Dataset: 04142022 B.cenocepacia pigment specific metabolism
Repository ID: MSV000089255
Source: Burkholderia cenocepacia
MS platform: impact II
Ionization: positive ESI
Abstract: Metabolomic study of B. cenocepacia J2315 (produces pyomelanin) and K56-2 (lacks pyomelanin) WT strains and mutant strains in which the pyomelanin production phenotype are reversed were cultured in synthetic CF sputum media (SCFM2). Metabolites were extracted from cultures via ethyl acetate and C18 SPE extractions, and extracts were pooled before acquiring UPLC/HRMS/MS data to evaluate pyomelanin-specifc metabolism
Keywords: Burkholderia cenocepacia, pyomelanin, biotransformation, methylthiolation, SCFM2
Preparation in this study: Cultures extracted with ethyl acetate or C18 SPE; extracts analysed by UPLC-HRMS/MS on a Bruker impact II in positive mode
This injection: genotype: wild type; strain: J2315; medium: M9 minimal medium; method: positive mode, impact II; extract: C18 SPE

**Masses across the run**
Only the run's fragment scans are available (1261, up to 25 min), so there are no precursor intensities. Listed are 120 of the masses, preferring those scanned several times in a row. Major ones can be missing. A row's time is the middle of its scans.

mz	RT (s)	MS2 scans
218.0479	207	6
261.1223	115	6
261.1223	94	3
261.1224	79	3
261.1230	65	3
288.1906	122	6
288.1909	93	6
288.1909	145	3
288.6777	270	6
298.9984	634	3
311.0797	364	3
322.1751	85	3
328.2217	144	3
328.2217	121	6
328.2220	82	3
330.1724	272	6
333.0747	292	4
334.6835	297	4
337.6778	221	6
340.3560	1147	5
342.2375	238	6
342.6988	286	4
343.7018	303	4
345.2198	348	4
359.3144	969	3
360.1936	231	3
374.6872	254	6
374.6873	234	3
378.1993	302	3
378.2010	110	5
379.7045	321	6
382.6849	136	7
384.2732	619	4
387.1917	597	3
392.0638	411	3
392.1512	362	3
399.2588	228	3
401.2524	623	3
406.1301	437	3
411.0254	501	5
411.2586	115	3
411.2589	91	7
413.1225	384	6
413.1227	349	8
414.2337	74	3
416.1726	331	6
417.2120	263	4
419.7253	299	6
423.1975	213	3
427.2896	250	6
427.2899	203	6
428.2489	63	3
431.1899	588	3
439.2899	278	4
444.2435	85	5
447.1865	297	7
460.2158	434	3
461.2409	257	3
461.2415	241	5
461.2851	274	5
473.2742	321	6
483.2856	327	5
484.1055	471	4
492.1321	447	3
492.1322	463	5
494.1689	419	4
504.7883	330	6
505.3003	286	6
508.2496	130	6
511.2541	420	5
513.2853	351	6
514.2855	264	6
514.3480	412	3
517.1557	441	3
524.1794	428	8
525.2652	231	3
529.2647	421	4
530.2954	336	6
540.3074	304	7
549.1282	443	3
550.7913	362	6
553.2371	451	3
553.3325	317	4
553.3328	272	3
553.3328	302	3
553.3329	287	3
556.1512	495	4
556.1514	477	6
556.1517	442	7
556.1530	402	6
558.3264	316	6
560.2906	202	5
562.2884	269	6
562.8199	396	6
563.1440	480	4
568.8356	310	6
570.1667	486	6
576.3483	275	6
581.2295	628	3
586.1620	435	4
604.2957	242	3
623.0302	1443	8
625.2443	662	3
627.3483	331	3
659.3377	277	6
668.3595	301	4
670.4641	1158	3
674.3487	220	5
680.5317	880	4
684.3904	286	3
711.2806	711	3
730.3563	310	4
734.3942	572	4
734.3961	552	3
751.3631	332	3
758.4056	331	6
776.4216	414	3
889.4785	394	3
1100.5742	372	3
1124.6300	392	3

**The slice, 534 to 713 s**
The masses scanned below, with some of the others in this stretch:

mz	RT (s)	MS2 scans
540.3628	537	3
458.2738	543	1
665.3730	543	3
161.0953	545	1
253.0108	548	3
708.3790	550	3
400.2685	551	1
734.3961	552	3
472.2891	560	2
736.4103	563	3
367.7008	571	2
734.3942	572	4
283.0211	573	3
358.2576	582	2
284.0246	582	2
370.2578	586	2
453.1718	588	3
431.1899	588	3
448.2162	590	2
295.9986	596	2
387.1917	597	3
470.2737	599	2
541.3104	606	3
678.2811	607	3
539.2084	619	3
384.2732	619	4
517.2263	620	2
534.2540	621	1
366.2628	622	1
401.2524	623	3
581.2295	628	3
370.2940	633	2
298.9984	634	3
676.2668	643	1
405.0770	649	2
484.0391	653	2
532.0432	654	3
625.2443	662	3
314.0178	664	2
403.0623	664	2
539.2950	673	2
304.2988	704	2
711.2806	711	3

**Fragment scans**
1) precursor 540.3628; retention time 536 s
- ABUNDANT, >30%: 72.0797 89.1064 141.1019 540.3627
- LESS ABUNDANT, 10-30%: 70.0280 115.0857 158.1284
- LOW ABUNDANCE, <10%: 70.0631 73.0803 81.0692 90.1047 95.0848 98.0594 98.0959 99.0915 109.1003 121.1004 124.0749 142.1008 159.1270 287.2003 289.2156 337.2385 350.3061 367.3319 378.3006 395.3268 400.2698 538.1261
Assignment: Small ions: 141.1019 C7H13N2O+, 115.0857 C5H11N2O+, 99.0915 C5H11N2+, 98.0594 C5H8NO+, 95.0848 C7H11+, 89.1064 C4H13N2+, 70.0280 C3H4NO+.

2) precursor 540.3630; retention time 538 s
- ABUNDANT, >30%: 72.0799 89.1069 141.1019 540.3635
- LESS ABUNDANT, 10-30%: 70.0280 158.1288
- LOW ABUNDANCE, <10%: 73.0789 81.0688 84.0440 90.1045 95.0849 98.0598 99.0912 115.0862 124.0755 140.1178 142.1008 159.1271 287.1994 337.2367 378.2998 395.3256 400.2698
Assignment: Small ions: 141.1019 C7H13N2O+, 115.0862 C5H11N2O+, 99.0912 C5H11N2+, 98.0598 C5H8NO+, 95.0849 C7H11+, 89.1069 C4H13N2+, 72.0799 C4H10N+, 70.0280 C3H4NO+.

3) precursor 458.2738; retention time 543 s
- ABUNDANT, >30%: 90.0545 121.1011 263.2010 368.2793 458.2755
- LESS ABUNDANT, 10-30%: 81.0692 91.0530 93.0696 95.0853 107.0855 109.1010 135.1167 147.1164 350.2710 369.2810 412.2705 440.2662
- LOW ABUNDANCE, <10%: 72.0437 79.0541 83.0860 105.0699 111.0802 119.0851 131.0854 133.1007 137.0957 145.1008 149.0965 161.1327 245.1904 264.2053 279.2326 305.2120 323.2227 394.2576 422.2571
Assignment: Small ions: 147.1164 C11H15+, 145.1008 C11H13+, 137.0957 C9H13O+, 135.1167 C10H15+, 133.1007 C10H13+, 131.0854 C10H11+, 121.1011 C9H13+, 119.0851 C9H11+, 111.0802 C7H11O+, 109.1010 C8H13+, 107.0855 C8H11+, 105.0699 C8H9+, 95.0853 C7H11+, 93.0696 C7H9+, 90.0545 C3H8NO2+, 81.0692 C6H9+, 79.0541 C6H7+, 72.0437 C3H6NO+.

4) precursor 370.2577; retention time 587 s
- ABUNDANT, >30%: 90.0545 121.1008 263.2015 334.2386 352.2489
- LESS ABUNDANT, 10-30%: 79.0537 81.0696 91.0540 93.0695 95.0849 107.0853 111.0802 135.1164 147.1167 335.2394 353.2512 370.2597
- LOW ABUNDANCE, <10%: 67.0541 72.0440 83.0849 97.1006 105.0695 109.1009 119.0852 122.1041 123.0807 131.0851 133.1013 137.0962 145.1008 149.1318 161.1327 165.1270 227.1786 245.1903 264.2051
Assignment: Ion formula C20H36NO5+; adduct and structure open.
Annotated peaks:
67.0541 = C5H7+
72.0440 = C3H6NO+
79.0537 = C6H7+
81.0696 = C6H9+
83.0849 = C6H11+
90.0545 = C3H8NO2+
91.0540 = C7H7+
93.0695 = C7H9+
95.0849 = C7H11+
105.0695 = C8H9+
107.0853 = C8H11+
109.1009 = C8H13+
111.0802 = C7H11O+
119.0852 = C9H11+
121.1008 = C9H13+
131.0851 = C10H11+
133.1013 = C10H13+
135.1164 = C10H15+
137.0962 = C9H13O+
145.1008 = C11H13+
147.1167 = C11H15+
165.1270 = C11H17O+
227.1786 = C17H23+
370.2597 = C20H36NO5+ precursor

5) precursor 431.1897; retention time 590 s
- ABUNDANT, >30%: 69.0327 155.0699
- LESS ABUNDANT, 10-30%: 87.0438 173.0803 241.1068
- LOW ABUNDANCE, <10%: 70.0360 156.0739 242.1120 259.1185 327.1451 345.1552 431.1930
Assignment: Tentatively CC1CC(=O)OC(C)CC(=O)OC(C)CC(=O)OC(C)CC(=O)OC(C)CC(=O)O1 (C20H30O10, [M+H]+). Class: Carboxylic acids and derivatives.
Annotated peaks:
69.0327 = C4H5O+
87.0438 = C4H7O2+
155.0699 = C8H11O3+
173.0803 = C8H13O4+
241.1068 = C12H17O5+
431.1930 = C20H31O10+ precursor
Structure candidates for C20H30O10 [M+H]+, most likely first:
CC1CC(=O)OC(C)CC(=O)OC(C)CC(=O)OC(C)CC(=O)OC(C)CC(=O)O1 56%
something else 44%

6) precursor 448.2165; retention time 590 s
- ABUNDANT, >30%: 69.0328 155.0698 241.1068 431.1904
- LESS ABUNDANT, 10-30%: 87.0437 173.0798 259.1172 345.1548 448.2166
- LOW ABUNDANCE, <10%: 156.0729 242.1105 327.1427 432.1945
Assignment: Appears at about the same time as scan 5, and together they fit one molecule, C20H30O10, as [M+H]+ there and [M+NH4]+ here. The ion is then C20H34NO10+.
Annotated peaks:
69.0328 = C4H5O+
87.0437 = C4H7O2+
155.0698 = C8H11O3+
173.0798 = C8H13O4+
241.1068 = C12H17O5+
259.1172 = C12H19O6+
327.1427 = C16H23O7+
345.1548 = C19H23NO5+•
431.1904 = C20H31O10+ loss of NH3
448.2166 = C20H34NO10+ precursor

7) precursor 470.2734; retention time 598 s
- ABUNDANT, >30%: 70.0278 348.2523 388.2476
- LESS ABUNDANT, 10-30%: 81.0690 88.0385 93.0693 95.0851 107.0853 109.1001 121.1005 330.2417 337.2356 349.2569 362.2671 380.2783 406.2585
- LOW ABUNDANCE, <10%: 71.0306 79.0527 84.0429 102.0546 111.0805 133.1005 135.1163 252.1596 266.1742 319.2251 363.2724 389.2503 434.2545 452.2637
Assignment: Ion formula probably C24H40NO8+.
Annotated peaks:
70.0278 = C3H4NO+
81.0690 = C6H9+
88.0385 = C3H6NO2+
93.0693 = C7H9+
95.0851 = C7H11+
102.0546 = C4H8NO2+
107.0853 = C8H11+
109.1001 = C8H13+
111.0805 = C7H11O+
121.1005 = C9H13+
133.1005 = C10H13+
135.1163 = C10H15+
266.1742 = C15H24NO3+
319.2251 = C20H31O3+
330.2417 = C21H32NO2+
337.2356 = C20H33O4+
348.2523 = C21H34NO3+
362.2671 = C22H36NO3+
380.2783 = C22H38NO4+ loss of C2H2O4
388.2476 = C23H34NO4+
406.2585 = C23H36NO5+ loss of CH2O2 + H2O
452.2637 = C24H38NO7+ loss of H2O

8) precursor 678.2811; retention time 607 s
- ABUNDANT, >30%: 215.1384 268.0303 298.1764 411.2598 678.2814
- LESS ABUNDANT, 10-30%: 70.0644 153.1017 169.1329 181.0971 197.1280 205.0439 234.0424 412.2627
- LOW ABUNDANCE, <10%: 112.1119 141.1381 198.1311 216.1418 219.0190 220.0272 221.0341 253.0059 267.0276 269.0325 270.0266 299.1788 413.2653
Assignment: Small ions: 169.1329 C9H17N2O+, 153.1017 C8H13N2O+, 70.0644 C4H8N+.

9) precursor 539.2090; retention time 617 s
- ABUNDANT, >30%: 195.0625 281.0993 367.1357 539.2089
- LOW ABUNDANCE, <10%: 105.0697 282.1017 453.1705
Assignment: Ion formula C24H36NaO12+; adduct and structure open.
Annotated peaks:
105.0697 = C8H9+
195.0625 = C8H12NaO4+
281.0993 = C12H18NaO6+
453.1705 = C20H30NaO10+ loss of C4H6O2
539.2089 = C24H36NaO12+ precursor

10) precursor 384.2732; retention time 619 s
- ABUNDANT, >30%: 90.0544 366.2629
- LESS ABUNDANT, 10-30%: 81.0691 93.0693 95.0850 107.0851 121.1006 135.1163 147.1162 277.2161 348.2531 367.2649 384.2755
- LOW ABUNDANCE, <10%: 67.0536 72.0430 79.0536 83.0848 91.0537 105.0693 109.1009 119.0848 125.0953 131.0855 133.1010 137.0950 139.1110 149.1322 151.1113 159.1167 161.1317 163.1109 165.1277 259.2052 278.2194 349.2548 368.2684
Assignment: C21H38NO5+; most likely C21H37NO5 as [M+H]+. No structure assigned.
Annotated peaks:
79.0536 = C6H7+
81.0691 = C6H9+
83.0848 = C6H11+
90.0544 = C3H8NO2+
91.0537 = C7H7+
93.0693 = C7H9+
95.0850 = C7H11+
105.0693 = C8H9+
107.0851 = C8H11+
109.1009 = C8H13+
119.0848 = C9H11+
121.1006 = C9H13+
133.1010 = C10H13+
135.1163 = C10H15+
147.1162 = C11H15+
149.1322 = C11H17+
366.2629 = C21H36NO4+ loss of H2O
384.2755 = C21H38NO5+ precursor

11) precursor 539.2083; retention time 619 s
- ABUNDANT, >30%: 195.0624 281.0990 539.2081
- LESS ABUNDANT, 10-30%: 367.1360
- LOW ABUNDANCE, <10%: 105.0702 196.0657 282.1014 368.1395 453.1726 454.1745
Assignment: Ion formula C24H36NaO12+; adduct and structure open.
Annotated peaks:
195.0624 = C8H12NaO4+
281.0990 = C12H18NaO6+
539.2081 = C24H36NaO12+ precursor

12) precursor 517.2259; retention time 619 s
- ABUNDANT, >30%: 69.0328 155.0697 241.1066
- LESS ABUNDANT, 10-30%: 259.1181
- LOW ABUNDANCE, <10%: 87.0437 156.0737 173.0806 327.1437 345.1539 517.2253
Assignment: Ion formula C24H37O12+; adduct and structure open.
Annotated peaks:
69.0328 = C4H5O+
87.0437 = C4H7O2+
155.0697 = C8H11O3+
173.0806 = C8H13O4+
241.1066 = C12H17O5+
345.1539 = C16H25O8+
517.2253 = C24H37O12+ precursor

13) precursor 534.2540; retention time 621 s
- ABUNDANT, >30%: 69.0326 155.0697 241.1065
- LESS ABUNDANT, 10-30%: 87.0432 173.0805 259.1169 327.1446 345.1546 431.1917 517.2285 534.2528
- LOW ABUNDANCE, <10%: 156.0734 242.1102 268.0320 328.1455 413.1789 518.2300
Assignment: Tentatively CC1CC(=O)OC(C)CC(=O)OC(C)CC(=O)OC(C)CC(=O)OC(C)CC(=O)OC(C)CC(=O)O1 (C24H36O12, [M+NH4]+).
Annotated peaks:
69.0326 = C4H5O+
87.0432 = C4H7O2+
155.0697 = C8H11O3+
173.0805 = C8H13O4+
241.1065 = C12H17O5+
259.1169 = C12H19O6+
413.1789 = C20H29O9+
431.1917 = C23H29NO7+•
534.2528 = C24H40NO12+ precursor
Structure candidates for C24H36O12 [M+NH4]+, most likely first:
CC1CC(=O)OC(C)CC(=O)OC(C)CC(=O)OC(C)CC(=O)OC(C)CC(=O)OC(C)CC(=O)O1 53%
something else 47%

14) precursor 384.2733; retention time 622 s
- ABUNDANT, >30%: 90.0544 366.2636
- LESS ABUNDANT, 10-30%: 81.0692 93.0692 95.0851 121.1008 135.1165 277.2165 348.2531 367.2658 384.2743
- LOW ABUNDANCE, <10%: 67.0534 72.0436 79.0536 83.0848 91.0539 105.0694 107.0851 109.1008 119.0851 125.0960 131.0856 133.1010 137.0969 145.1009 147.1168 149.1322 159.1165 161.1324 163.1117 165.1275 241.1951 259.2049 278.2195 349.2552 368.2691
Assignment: C21H38NO5+; most likely C21H37NO5 as [M+H]+. No structure assigned.
Annotated peaks:
67.0534 = C5H7+
72.0436 = C3H6NO+
79.0536 = C6H7+
81.0692 = C6H9+
83.0848 = C6H11+
90.0544 = C3H8NO2+
91.0539 = C7H7+
93.0692 = C7H9+
95.0851 = C7H11+
105.0694 = C8H9+
107.0851 = C8H11+
109.1008 = C8H13+
119.0851 = C9H11+
121.1008 = C9H13+
133.1010 = C10H13+
135.1165 = C10H15+
147.1168 = C11H15+
149.1322 = C11H17+
366.2636 = C21H36NO4+ loss of H2O
384.2743 = C21H38NO5+ precursor

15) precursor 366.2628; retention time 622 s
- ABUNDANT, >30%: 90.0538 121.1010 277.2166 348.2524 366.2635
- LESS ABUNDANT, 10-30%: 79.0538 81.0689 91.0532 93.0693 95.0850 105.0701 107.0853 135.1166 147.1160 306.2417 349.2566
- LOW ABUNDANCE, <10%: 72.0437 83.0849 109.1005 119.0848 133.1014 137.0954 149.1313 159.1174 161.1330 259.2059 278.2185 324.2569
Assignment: Elutes with scan 10, and together they fit one molecule, C21H37NO5, as [M+H]+ there and [M+H-H2O]+ here. So this ion is probably C21H36NO4+.
Annotated peaks:
72.0437 = C3H6NO+
79.0538 = C6H7+
81.0689 = C6H9+
83.0849 = C6H11+
90.0538 = C3H8NO2+
91.0532 = C7H7+
93.0693 = C7H9+
95.0850 = C7H11+
105.0701 = C8H9+
107.0853 = C8H11+
109.1005 = C8H13+
119.0848 = C9H11+
121.1010 = C9H13+
133.1014 = C10H13+
135.1166 = C10H15+
137.0954 = C9H13O+
147.1160 = C11H15+
149.1313 = C11H17+
306.2417 = C19H32NO2+ loss of C2H4O2
348.2524 = C21H34NO3+ loss of H2O
366.2635 = C21H36NO4+ precursor

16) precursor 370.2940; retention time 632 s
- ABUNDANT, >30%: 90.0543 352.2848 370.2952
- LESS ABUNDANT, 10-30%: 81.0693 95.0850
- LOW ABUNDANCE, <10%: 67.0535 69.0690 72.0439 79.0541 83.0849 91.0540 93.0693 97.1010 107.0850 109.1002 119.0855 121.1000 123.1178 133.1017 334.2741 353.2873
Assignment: Ion formula C21H40NO4+; adduct and structure open.
Annotated peaks:
69.0690 = C5H9+
72.0439 = C3H6NO+
81.0693 = C6H9+
83.0849 = C6H11+
90.0543 = C3H8NO2+
91.0540 = C7H7+
93.0693 = C7H9+
95.0850 = C7H11+
97.1010 = C7H13+
107.0850 = C8H11+
109.1002 = C8H13+
370.2952 = C21H40NO4+ precursor

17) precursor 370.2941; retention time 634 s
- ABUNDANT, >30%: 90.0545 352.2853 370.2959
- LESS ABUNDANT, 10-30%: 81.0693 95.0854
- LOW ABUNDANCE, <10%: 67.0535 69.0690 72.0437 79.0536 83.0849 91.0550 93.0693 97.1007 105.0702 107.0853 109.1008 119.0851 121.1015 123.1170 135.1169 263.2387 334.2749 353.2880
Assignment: Small ions: 109.1008 C8H13+, 95.0854 C7H11+, 90.0545 C3H8NO2+, 83.0849 C6H11+, 81.0693 C6H9+, 72.0437 C3H6NO+.

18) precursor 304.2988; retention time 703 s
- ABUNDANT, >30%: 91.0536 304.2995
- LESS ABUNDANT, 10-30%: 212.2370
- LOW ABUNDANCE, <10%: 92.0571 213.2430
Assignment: Benzododecinium, CCCCCCCCCCCC[N+](C)(C)Cc1ccccc1 or a close isomer (C21H38N, [M]+). Class: Benzene and substituted derivatives.
Annotated peaks:
91.0536 = C7H7+
212.2370 = C14H30N+ loss of C7H8
304.2995 = C21H38N+ precursor

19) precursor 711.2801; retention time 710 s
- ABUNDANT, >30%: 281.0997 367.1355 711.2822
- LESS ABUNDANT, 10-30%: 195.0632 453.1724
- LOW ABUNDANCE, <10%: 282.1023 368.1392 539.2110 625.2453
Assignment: Ion formula C32H48NaO16+; adduct and structure open.
Annotated peaks:
281.0997 = C14H17O6+
539.2110 = C26H35O12+
711.2822 = C32H48NaO16+ precursor

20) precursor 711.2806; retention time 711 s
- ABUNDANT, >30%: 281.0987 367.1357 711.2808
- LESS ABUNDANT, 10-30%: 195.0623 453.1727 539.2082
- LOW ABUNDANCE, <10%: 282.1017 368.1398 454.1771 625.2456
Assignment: Ion formula C32H48NaO16+; adduct and structure open.
Annotated peaks:
195.0623 = C8H12NaO4+
281.0987 = C12H18NaO6+
711.2808 = C32H48NaO16+ precursor

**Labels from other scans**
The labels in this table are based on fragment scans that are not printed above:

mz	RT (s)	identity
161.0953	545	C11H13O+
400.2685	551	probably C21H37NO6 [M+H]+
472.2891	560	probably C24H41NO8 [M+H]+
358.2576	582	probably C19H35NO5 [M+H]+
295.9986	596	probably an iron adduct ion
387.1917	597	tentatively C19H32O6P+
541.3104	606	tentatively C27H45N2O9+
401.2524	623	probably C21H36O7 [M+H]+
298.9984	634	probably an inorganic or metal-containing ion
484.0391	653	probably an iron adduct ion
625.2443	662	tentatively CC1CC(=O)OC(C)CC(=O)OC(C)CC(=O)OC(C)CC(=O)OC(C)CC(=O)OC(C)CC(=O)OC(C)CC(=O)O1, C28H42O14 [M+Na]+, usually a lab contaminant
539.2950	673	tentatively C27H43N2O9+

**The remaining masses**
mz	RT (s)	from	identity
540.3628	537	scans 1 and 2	unknown
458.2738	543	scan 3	unknown
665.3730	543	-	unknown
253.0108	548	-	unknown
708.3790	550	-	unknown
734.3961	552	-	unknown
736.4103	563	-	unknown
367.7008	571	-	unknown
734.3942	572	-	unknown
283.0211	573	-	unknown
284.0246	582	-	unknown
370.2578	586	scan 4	C20H36NO5+
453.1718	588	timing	probably [M+Na]+ of the molecule that gives 431.1899 (C20H30O10), usually a lab contaminant
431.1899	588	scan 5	tentatively CC1CC(=O)OC(C)CC(=O)OC(C)CC(=O)OC(C)CC(=O)OC(C)CC(=O)O1, C20H30O10 [M+H]+, usually a lab contaminant
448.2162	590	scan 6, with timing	probably [M+NH4]+ of the molecule that gives 431.1899 (C20H30O10), usually a lab contaminant
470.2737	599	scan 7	tentatively C24H40NO8+
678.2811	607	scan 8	unknown
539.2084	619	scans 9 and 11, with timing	probably [M+Na]+ of the molecule that gives 534.2540 (C24H36O12), usually a lab contaminant
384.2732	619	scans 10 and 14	probably C21H37NO5 [M+H]+
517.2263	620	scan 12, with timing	probably [M+H]+ of the molecule that gives 534.2540 (C24H36O12), usually a lab contaminant
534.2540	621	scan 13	tentatively CC1CC(=O)OC(C)CC(=O)OC(C)CC(=O)OC(C)CC(=O)OC(C)CC(=O)OC(C)CC(=O)O1, C24H36O12 [M+NH4]+, usually a lab contaminant
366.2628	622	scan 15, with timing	probably [M+H-H2O]+ of the molecule that gives 384.2732 (C21H37NO5)
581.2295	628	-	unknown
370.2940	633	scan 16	C21H40NO4+
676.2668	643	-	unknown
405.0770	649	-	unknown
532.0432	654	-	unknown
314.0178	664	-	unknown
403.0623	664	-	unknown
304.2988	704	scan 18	Benzododecinium or an isomer, C21H38N [M]+, usually a lab contaminant
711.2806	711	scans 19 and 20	C32H48NaO16+

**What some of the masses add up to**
- At 588 s, 3 masses probably come from one molecule, tentatively CC1CC(=O)OC(C)CC(=O)OC(C)CC(=O)OC(C)CC(=O)OC(C)CC(=O)O1 (C20H30O10), usually a lab contaminant: 431.1899 [M+H]+, 453.1718 [M+Na]+ and 448.2162 [M+NH4]+.
- At 619 s, 2 masses probably come from one molecule, C21H37NO5: 384.2732 [M+H]+ and 366.2628 [M+H-H2O]+.
- At 621 s, 3 masses probably come from one molecule, tentatively CC1CC(=O)OC(C)CC(=O)OC(C)CC(=O)OC(C)CC(=O)OC(C)CC(=O)OC(C)CC(=O)O1 (C24H36O12), usually a lab contaminant: 534.2540 [M+NH4]+, 517.2263 [M+H]+ and 539.2084 [M+Na]+.